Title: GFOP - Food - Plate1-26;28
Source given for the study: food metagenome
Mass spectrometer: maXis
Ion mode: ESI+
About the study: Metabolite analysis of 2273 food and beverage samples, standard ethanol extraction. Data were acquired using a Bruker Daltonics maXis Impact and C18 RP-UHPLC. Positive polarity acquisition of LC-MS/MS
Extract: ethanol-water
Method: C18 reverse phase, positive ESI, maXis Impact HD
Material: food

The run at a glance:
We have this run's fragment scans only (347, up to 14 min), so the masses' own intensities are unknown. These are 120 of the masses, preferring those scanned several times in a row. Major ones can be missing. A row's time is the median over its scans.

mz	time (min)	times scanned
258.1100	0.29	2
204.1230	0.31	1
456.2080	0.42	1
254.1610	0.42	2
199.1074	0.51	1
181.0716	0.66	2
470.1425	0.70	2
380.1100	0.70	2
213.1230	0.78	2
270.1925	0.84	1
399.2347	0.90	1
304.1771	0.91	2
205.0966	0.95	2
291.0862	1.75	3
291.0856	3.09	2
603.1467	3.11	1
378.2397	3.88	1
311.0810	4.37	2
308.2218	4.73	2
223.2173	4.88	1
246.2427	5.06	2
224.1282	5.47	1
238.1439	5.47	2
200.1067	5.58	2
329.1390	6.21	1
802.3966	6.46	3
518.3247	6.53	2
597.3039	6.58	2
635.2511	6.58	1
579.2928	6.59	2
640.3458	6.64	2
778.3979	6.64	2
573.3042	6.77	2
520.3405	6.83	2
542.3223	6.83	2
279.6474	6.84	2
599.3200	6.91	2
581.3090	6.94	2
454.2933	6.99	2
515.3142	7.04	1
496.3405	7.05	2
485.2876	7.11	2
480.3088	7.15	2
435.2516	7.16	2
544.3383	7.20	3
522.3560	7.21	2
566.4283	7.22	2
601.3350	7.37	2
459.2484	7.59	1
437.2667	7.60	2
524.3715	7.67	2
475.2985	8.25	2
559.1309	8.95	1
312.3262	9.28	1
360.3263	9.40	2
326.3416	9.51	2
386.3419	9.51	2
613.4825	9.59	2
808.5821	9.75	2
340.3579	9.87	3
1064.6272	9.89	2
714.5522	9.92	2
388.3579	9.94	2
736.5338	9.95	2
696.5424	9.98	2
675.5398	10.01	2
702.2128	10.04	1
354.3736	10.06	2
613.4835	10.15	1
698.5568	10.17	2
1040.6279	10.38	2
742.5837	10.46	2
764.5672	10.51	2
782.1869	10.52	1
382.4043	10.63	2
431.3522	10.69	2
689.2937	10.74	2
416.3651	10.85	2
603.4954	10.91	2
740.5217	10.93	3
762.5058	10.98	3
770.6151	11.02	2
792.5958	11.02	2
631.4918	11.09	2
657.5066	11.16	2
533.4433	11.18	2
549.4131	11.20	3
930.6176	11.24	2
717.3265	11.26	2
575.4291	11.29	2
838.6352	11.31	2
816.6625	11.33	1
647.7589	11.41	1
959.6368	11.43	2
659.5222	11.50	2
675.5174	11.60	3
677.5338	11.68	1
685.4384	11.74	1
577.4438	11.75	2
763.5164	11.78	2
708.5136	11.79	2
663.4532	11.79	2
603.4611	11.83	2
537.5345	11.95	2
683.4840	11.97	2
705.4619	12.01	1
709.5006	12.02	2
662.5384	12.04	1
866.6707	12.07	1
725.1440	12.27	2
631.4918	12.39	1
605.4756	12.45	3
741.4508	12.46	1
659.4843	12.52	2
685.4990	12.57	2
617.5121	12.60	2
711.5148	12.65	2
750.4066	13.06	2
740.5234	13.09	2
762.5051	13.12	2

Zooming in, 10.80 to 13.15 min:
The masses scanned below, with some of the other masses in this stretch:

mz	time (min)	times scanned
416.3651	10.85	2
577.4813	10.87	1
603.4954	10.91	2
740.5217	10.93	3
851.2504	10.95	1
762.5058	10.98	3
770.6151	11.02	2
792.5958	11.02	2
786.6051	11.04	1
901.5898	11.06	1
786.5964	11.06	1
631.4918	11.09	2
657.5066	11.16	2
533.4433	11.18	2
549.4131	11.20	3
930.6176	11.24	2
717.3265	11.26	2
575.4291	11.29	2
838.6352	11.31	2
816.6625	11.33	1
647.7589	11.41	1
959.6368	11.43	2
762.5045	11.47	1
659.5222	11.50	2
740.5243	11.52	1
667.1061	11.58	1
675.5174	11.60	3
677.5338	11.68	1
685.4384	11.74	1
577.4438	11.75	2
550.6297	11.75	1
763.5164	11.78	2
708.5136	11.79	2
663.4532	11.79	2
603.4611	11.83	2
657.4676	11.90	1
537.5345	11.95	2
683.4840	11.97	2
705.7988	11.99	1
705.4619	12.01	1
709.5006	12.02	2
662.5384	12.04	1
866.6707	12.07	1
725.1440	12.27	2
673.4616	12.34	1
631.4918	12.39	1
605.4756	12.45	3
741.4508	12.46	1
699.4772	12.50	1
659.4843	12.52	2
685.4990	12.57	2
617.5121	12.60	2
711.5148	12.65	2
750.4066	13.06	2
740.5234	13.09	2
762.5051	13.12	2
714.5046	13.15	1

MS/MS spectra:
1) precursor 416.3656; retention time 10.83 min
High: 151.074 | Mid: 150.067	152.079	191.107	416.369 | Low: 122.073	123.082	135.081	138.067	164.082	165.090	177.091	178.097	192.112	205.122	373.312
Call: Tentative formulas, best first: C24H51NO2P+, score 0.09.

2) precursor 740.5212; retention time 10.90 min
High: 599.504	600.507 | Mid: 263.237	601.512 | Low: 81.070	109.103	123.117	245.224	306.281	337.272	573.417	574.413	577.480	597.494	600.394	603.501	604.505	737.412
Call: PE 36:4, C41H74NO8P, [M+H]+; phosphatidylethanolamine by its class-specific fragments. Sum composition; the individual chains are not resolved.
Fragment ions: 599.504 = C39H67O4+; 337.272 = C21H37O3+; 263.237 = C18H31O+

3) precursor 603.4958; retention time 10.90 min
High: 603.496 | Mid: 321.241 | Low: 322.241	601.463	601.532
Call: Ion formula C36H68NaO5+; adduct and structure open. Another ion of the same compound would help confirm this. (p = 0.93).
Fragment ions: 603.496 = C36H68NaO5+ precursor; 321.241 = C20H33O3+

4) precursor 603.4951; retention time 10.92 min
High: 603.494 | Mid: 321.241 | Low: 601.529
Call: Best ion formula, uncertain: C36H68NaO5+. Another ion of the same compound would help confirm this. (p = 0.88).
Fragment ions: 603.494 = C36H68NaO5+ precursor; 321.241 = C20H33O3+

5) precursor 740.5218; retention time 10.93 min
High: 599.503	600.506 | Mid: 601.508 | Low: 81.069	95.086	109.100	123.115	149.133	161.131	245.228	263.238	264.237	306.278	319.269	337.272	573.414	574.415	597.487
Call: Lipid: PE 36:4 (C41H74NO8P, [M+H]+).
Fragment ions: 599.503 = C39H67O4+; 337.272 = C21H37O3+; 306.278 = C20H36NO+

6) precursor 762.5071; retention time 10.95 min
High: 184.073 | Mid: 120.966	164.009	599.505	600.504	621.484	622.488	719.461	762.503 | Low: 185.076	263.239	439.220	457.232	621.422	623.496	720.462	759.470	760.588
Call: Appears at about the same time as scan 2, and together they fit one molecule, C41H74NO8P, as [M+H]+ there and [M+Na]+ here. The ion is then C41H74NNaO8P+.
Fragment ions: 762.503 = C41H74NNaO8P+ precursor; 719.461 = C39H69NaO8P+ (loss of C2H5N); 164.009 = C2H8NNaO4P+

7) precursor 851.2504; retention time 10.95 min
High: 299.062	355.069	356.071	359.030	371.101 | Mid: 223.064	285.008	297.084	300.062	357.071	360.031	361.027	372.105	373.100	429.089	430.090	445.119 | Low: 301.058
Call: Likely siloxane background ion. (p = 0.95)

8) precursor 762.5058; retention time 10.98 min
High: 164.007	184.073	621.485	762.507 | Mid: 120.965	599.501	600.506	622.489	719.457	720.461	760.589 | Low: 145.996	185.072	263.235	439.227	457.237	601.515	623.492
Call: Elutes with scan 2, and the two masses fit one molecule, C41H74NO8P, as [M+H]+ there and [M+Na]+ here. From this scan alone: The ion is best explained as C43H73NO8P+.
Fragment ions: 762.507 = C43H73NO8P+ precursor; 720.461 = C40H67NO8P+ (loss of C3H6); 621.485 = C41H65O4+; 601.515 = C39H69O4+; 599.501 = C39H67O4+; 184.073 = C5H15NO4P+

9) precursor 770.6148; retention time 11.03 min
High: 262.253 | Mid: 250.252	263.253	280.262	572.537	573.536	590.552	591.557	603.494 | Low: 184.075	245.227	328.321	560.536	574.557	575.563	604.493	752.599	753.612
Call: Lipid HexCer 38:2;O3 (C44H83NO9, [M+H]+); chains and positions are not fixed. (p = 0.99).
Fragment ions: 752.599 = C44H82NO8+ (loss of H2O); 590.552 = C38H72NO3+; 573.536 = C42H69+; 572.537 = C38H70NO2+; 560.536 = C37H70NO2+; 328.321 = C20H42NO2+; 280.262 = C18H34NO+; 262.253 = C18H32N+; 250.252 = C17H32N+; 184.075 = C12H10NO+

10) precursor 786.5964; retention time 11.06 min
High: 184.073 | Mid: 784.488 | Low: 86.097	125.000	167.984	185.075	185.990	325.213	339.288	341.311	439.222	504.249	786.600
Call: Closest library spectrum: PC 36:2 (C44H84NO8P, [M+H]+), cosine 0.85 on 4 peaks; too weak to name it.

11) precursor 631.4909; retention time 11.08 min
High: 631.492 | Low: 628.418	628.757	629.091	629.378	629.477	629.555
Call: Ion formula C37H68NaO6+; adduct and structure open. This scan alone may not settle the call.

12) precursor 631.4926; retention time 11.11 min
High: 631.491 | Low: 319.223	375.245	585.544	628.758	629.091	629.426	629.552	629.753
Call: Best ion formula, uncertain: C37H68NaO6+.

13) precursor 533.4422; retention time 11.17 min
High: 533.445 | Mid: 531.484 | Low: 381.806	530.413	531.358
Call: Best ion formula, uncertain: C34H58N2NaO+. Another ion of the same compound would help confirm this.

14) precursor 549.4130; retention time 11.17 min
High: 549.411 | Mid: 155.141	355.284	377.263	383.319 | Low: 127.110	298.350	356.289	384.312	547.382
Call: Ion formula C31H58NaO6+; adduct and structure open. This scan alone may not settle the call.

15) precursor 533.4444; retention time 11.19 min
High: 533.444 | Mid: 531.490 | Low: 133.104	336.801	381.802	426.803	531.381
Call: Ion formula C34H58N2NaO+; adduct and structure open. Another ion of the same compound would help confirm this.

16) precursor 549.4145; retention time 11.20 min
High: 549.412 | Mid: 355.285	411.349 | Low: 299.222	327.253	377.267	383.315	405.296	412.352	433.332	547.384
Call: Ion formula C31H58NaO6+; adduct and structure open.

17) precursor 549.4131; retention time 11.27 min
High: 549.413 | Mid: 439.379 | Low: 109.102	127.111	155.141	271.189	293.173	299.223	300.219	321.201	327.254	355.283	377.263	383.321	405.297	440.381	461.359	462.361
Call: Best ion formula, uncertain: C31H58NaO6+.
Fragment ions: 549.413 = C31H58NaO6+ precursor; 439.379 = C27H51O4+; 405.297 = C23H42NaO4+; 377.263 = C21H38NaO4+; 355.283 = C21H39O4+; 321.201 = C17H30NaO4+; 293.173 = C17H25O4+; 271.189 = C15H27O4+; 127.111 = C8H15O+; 109.102 = C8H13+

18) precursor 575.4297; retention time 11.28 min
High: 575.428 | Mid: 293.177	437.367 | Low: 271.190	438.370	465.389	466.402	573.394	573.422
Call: Best ion formula, uncertain: C33H60NaO6+. This scan alone may not settle the call.

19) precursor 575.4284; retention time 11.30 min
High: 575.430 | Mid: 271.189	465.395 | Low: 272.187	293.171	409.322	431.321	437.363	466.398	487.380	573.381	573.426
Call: Ion formula C33H60NaO6+; adduct and structure open. This scan alone may not settle the call.

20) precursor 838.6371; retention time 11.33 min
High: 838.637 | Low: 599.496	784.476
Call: Ion formula C46H89NNaO10+; adduct and structure open. Another ion of the same compound would help confirm this.

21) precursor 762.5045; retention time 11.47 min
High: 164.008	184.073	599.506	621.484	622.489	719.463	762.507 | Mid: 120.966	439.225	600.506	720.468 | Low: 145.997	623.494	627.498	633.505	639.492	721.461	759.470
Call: Ion formula C41H74NNaO8P+; adduct and structure open. (p = 0.95). Likely class: Glycerophospholipids.
Fragment ions: 762.507 = C41H74NNaO8P+ precursor; 719.463 = C39H69NaO8P+ (loss of C2H5N); 627.498 = C40H67O5+; 622.489 = C35H70NNaO4P+; 439.225 = C23H36O6P+; 164.008 = C2H8NNaO4P+; 145.997 = C2H6NNaO3P+

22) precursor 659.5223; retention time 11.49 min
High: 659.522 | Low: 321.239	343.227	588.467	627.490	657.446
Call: Best ion formula, uncertain: C39H72NaO6+. This scan alone may not settle the call. (p = 0.71).
Fragment ions: 659.522 = C39H72NaO6+ precursor; 627.490 = C38H68NaO5+ (loss of CH4O); 343.227 = C22H31O3+; 321.239 = C18H34NaO3+

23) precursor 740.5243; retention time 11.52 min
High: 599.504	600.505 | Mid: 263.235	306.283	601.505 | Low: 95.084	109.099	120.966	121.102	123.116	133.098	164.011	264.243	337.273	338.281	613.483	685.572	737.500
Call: Lipid: PE 36:4 (C41H74NO8P, [M+H]+). Sum composition; the individual chains are not resolved.
Fragment ions: 613.483 = C39H65O5+; 599.504 = C39H67O4+; 337.273 = C21H37O3+; 263.235 = C18H31O+; 123.116 = C9H15+; 121.102 = C9H13+; 95.084 = C7H11+

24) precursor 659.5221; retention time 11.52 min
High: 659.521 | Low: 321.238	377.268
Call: Best ion formula, uncertain: C39H72NaO6+. (p = 0.72).
Fragment ions: 659.521 = C39H72NaO6+ precursor; 377.268 = C23H37O4+; 321.238 = C18H34NaO3+

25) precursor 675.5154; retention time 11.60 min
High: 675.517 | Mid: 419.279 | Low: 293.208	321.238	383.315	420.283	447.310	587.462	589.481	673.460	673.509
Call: Best ion formula, uncertain: C39H72NaO7+. (p = 0.90). Likely class: Glycerolipids. This scan alone may not settle the call.
Fragment ions: 675.517 = C39H72NaO7+ precursor; 589.481 = C37H65O5+; 383.315 = C23H43O4+; 321.238 = C18H34NaO3+; 293.208 = C16H30NaO3+

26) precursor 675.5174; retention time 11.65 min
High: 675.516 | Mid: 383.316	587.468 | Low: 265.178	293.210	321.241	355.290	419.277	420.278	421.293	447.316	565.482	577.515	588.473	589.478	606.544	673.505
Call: Best ion formula, uncertain: C39H72NaO7+.
Fragment ions: 675.516 = C39H72NaO7+ precursor; 587.468 = C37H63O5+; 565.482 = C35H65O5+; 419.277 = C23H40NaO5+; 383.316 = C23H43O4+; 321.241 = C20H33O3+; 293.210 = C18H29O3+

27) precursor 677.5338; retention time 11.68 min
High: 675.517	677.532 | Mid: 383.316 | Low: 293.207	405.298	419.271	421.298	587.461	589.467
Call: Best ion formula, uncertain: C39H74NaO7+.

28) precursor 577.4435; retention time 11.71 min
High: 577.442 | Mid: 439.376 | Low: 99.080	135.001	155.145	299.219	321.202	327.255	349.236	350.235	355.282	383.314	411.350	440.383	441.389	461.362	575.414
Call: Best ion formula, uncertain: C33H62NaO6+.
Fragment ions: 577.442 = C33H62NaO6+ precursor; 321.202 = C17H30NaO4+; 299.219 = C15H32NaO4+; 99.080 = C6H11O+

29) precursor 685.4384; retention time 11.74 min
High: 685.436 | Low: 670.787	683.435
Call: Ion formula C42H63NaO4P+; adduct and structure open. Another ion of the same compound would help confirm this.

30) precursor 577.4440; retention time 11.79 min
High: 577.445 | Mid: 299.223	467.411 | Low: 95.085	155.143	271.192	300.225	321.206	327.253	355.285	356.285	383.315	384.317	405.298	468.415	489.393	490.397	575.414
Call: Ion formula C33H62NaO6+; adduct and structure open. Another ion of the same compound would help confirm this.

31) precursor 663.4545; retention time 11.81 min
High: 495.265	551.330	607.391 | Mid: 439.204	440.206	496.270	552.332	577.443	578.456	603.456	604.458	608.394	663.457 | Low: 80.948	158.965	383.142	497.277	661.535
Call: C42H63O4P, seen as [M+H]+. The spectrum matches Tris(2,4-di-tert-butylphenyl)phosphate, CC(C)(C)c1ccc(OP(=O)(Oc2ccc(C(C)(C)C)cc2C(C)(C)C)Oc2ccc(C(C)(C)C)cc2C(C)(C)C)c(C(C)(C)C)c1 (MSI level 2). Stereochemistry is not determined.
Fragment ions: 663.457 = C42H64O4P+ precursor; 607.391 = C38H56O4P+ (loss of C4H8); 497.277 = C30H42O4P+; 495.265 = C30H40O4P+

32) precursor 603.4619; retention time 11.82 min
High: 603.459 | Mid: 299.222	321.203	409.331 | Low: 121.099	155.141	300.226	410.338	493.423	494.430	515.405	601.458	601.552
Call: Best ion formula, uncertain: C35H64NaO6+.
Fragment ions: 409.331 = C25H45O4+; 321.203 = C17H30NaO4+

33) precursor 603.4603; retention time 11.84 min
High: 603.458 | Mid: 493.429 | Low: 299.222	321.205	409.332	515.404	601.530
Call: Ion formula C35H64NaO6+; adduct and structure open. (p = 0.99). Likely class: Glycerolipids.
Fragment ions: 603.458 = C35H64NaO6+ precursor; 515.404 = C31H56NaO4+ (loss of C4H8O2); 409.332 = C25H45O4+; 321.205 = C19H29O4+; 299.222 = C17H31O4+

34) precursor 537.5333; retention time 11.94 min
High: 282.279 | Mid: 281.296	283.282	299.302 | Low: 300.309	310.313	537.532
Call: Likely formula C34H68N2O2 ([M+H]+, ion C34H69N2O2+). This scan alone may not settle the call. (p = 0.74).
Structure candidates for C34H68N2O2 [M+H]+, most likely first: N-[2-(hexadecanoylamino)ethyl]hexadecanamide, CCCCCCCCCCCCCCCC(=O)NCCNC(=O)CCCCCCCCCCCCCCC: 0.46; none of these: 0.54
Fragment ions: 537.532 = C34H69N2O2+ precursor; 282.279 = C18H36NO+

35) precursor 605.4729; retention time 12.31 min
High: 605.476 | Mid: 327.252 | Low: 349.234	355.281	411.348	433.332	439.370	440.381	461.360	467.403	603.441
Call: Best ion formula, uncertain: C35H66NaO6+.
Fragment ions: 605.476 = C35H66NaO6+ precursor; 467.403 = C27H56NaO4+; 461.360 = C27H50NaO4+; 355.281 = C19H40NaO4+; 349.234 = C19H34NaO4+; 327.252 = C19H35O4+

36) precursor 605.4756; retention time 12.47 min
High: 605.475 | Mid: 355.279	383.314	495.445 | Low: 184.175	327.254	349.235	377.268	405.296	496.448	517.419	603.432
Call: Ion formula C35H66NaO6+; adduct and structure open. (p = 1.00). Likely class: Glycerolipids.
Fragment ions: 605.475 = C35H66NaO6+ precursor; 517.419 = C31H58NaO4+ (loss of C4H8O2); 405.296 = C23H42NaO4+; 355.279 = C19H40NaO4+; 349.235 = C19H34NaO4+

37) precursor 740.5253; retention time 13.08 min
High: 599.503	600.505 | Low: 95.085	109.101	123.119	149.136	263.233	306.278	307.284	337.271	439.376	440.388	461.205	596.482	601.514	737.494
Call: [M+H]+ of PE 36:4, C41H74NO8P (rule-based lipid annotation). Only the total of carbons and double bonds is known.
Fragment ions: 601.514 = C39H69O4+; 599.503 = C39H67O4+; 439.376 = C27H51O4+; 337.271 = C21H37O3+; 306.278 = C20H36NO+

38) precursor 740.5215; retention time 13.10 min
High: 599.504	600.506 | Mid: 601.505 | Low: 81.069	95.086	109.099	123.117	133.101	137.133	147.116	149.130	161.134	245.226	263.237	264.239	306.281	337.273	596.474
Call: Fragments are those of a phosphatidylethanolamine. Mass fits PE 36:4, C41H74NO8P, as [M+H]+. Sum composition; the individual chains are not resolved.
Fragment ions: 599.504 = C39H67O4+; 337.273 = C21H37O3+; 263.237 = C18H31O+

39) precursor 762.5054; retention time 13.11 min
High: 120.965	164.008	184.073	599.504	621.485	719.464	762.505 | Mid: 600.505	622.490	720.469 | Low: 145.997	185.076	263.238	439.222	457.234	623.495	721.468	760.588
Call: Elutes with scan 37, and the two masses fit one molecule, C41H74NO8P, as [M+H]+ there and [M+Na]+ here. So this ion is probably C41H74NNaO8P+.
Fragment ions: 762.505 = C41H74NNaO8P+ precursor; 599.504 = C39H67O4+; 457.234 = C23H38O7P+; 164.008 = C2H8NNaO4P+; 145.997 = C2H6NNaO3P+

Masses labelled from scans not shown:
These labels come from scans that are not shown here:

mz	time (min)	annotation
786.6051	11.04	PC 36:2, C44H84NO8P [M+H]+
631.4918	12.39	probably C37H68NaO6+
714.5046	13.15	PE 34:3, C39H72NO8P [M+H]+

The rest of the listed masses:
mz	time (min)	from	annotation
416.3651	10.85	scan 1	no label
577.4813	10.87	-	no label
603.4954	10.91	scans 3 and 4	probably C36H68NaO5+
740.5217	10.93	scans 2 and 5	PE 36:4, C41H74NO8P [M+H]+
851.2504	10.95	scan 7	probably a siloxane background ion
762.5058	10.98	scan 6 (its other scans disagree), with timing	probably [M+Na]+ of the molecule that gives 740.5217 (PE 36:4)
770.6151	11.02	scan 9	HexCer 38:2;O3, C44H83NO9 [M+H]+
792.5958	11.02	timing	probably [M+Na]+ of the molecule that gives 770.6151 (HexCer 38:2;O3)
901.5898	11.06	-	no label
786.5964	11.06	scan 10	no label
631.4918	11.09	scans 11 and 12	probably C37H68NaO6+
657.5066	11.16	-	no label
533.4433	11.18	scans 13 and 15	tentatively C34H58N2NaO+
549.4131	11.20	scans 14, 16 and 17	probably C31H58NaO6+
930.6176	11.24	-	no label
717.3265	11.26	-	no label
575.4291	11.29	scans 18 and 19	tentatively C33H60NaO6+
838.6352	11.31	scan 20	probably C46H89NNaO10+
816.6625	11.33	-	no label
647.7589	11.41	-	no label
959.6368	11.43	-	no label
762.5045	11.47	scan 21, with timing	probably [M+Na]+ of the molecule that gives 740.5243 (PE 36:4)
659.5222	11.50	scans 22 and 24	tentatively C39H72NaO6+
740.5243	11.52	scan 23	PE 36:4, C41H74NO8P [M+H]+
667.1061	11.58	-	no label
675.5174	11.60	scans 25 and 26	tentatively C39H72NaO7+
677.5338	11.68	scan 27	tentatively C39H74NaO7+
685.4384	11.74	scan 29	probably C42H63NaO4P+
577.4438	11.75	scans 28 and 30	tentatively C33H62NaO6+
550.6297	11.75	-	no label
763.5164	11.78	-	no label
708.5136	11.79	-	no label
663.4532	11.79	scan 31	putatively Tris(2,4-di-tert-butylphenyl)phosphate, C42H63O4P [M+H]+, usually a lab contaminant
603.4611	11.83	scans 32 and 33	tentatively C35H64NaO6+
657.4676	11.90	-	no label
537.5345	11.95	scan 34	probably C34H68N2O2 [M+H]+
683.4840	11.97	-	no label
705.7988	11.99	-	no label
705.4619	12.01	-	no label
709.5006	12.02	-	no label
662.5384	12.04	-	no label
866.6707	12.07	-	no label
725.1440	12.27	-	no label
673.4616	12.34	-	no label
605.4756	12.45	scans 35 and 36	tentatively C35H66NaO6+
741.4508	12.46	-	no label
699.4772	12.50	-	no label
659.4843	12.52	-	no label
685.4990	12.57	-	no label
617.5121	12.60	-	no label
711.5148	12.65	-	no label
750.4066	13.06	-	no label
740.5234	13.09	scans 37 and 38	PE 36:4, C41H74NO8P [M+H]+
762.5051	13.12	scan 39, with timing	probably [M+Na]+ of the molecule that gives 740.5234 (PE 36:4)

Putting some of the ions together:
- At 10.93 min, 2 masses probably come from one molecule, PE 36:4 (C41H74NO8P): 740.5217 [M+H]+ and 762.5058 [M+Na]+.
- At 11.02 min, 2 masses probably come from one molecule, HexCer 38:2;O3 (C44H83NO9): 770.6151 [M+H]+ and 792.5958 [M+Na]+.
- At 11.52 min, 2 masses probably come from one molecule, PE 36:4 (C41H74NO8P): 740.5243 [M+H]+ and 762.5045 [M+Na]+.
- At 13.09 min, 2 masses probably come from one molecule, PE 36:4 (C41H74NO8P): 740.5234 [M+H]+ and 762.5051 [M+Na]+.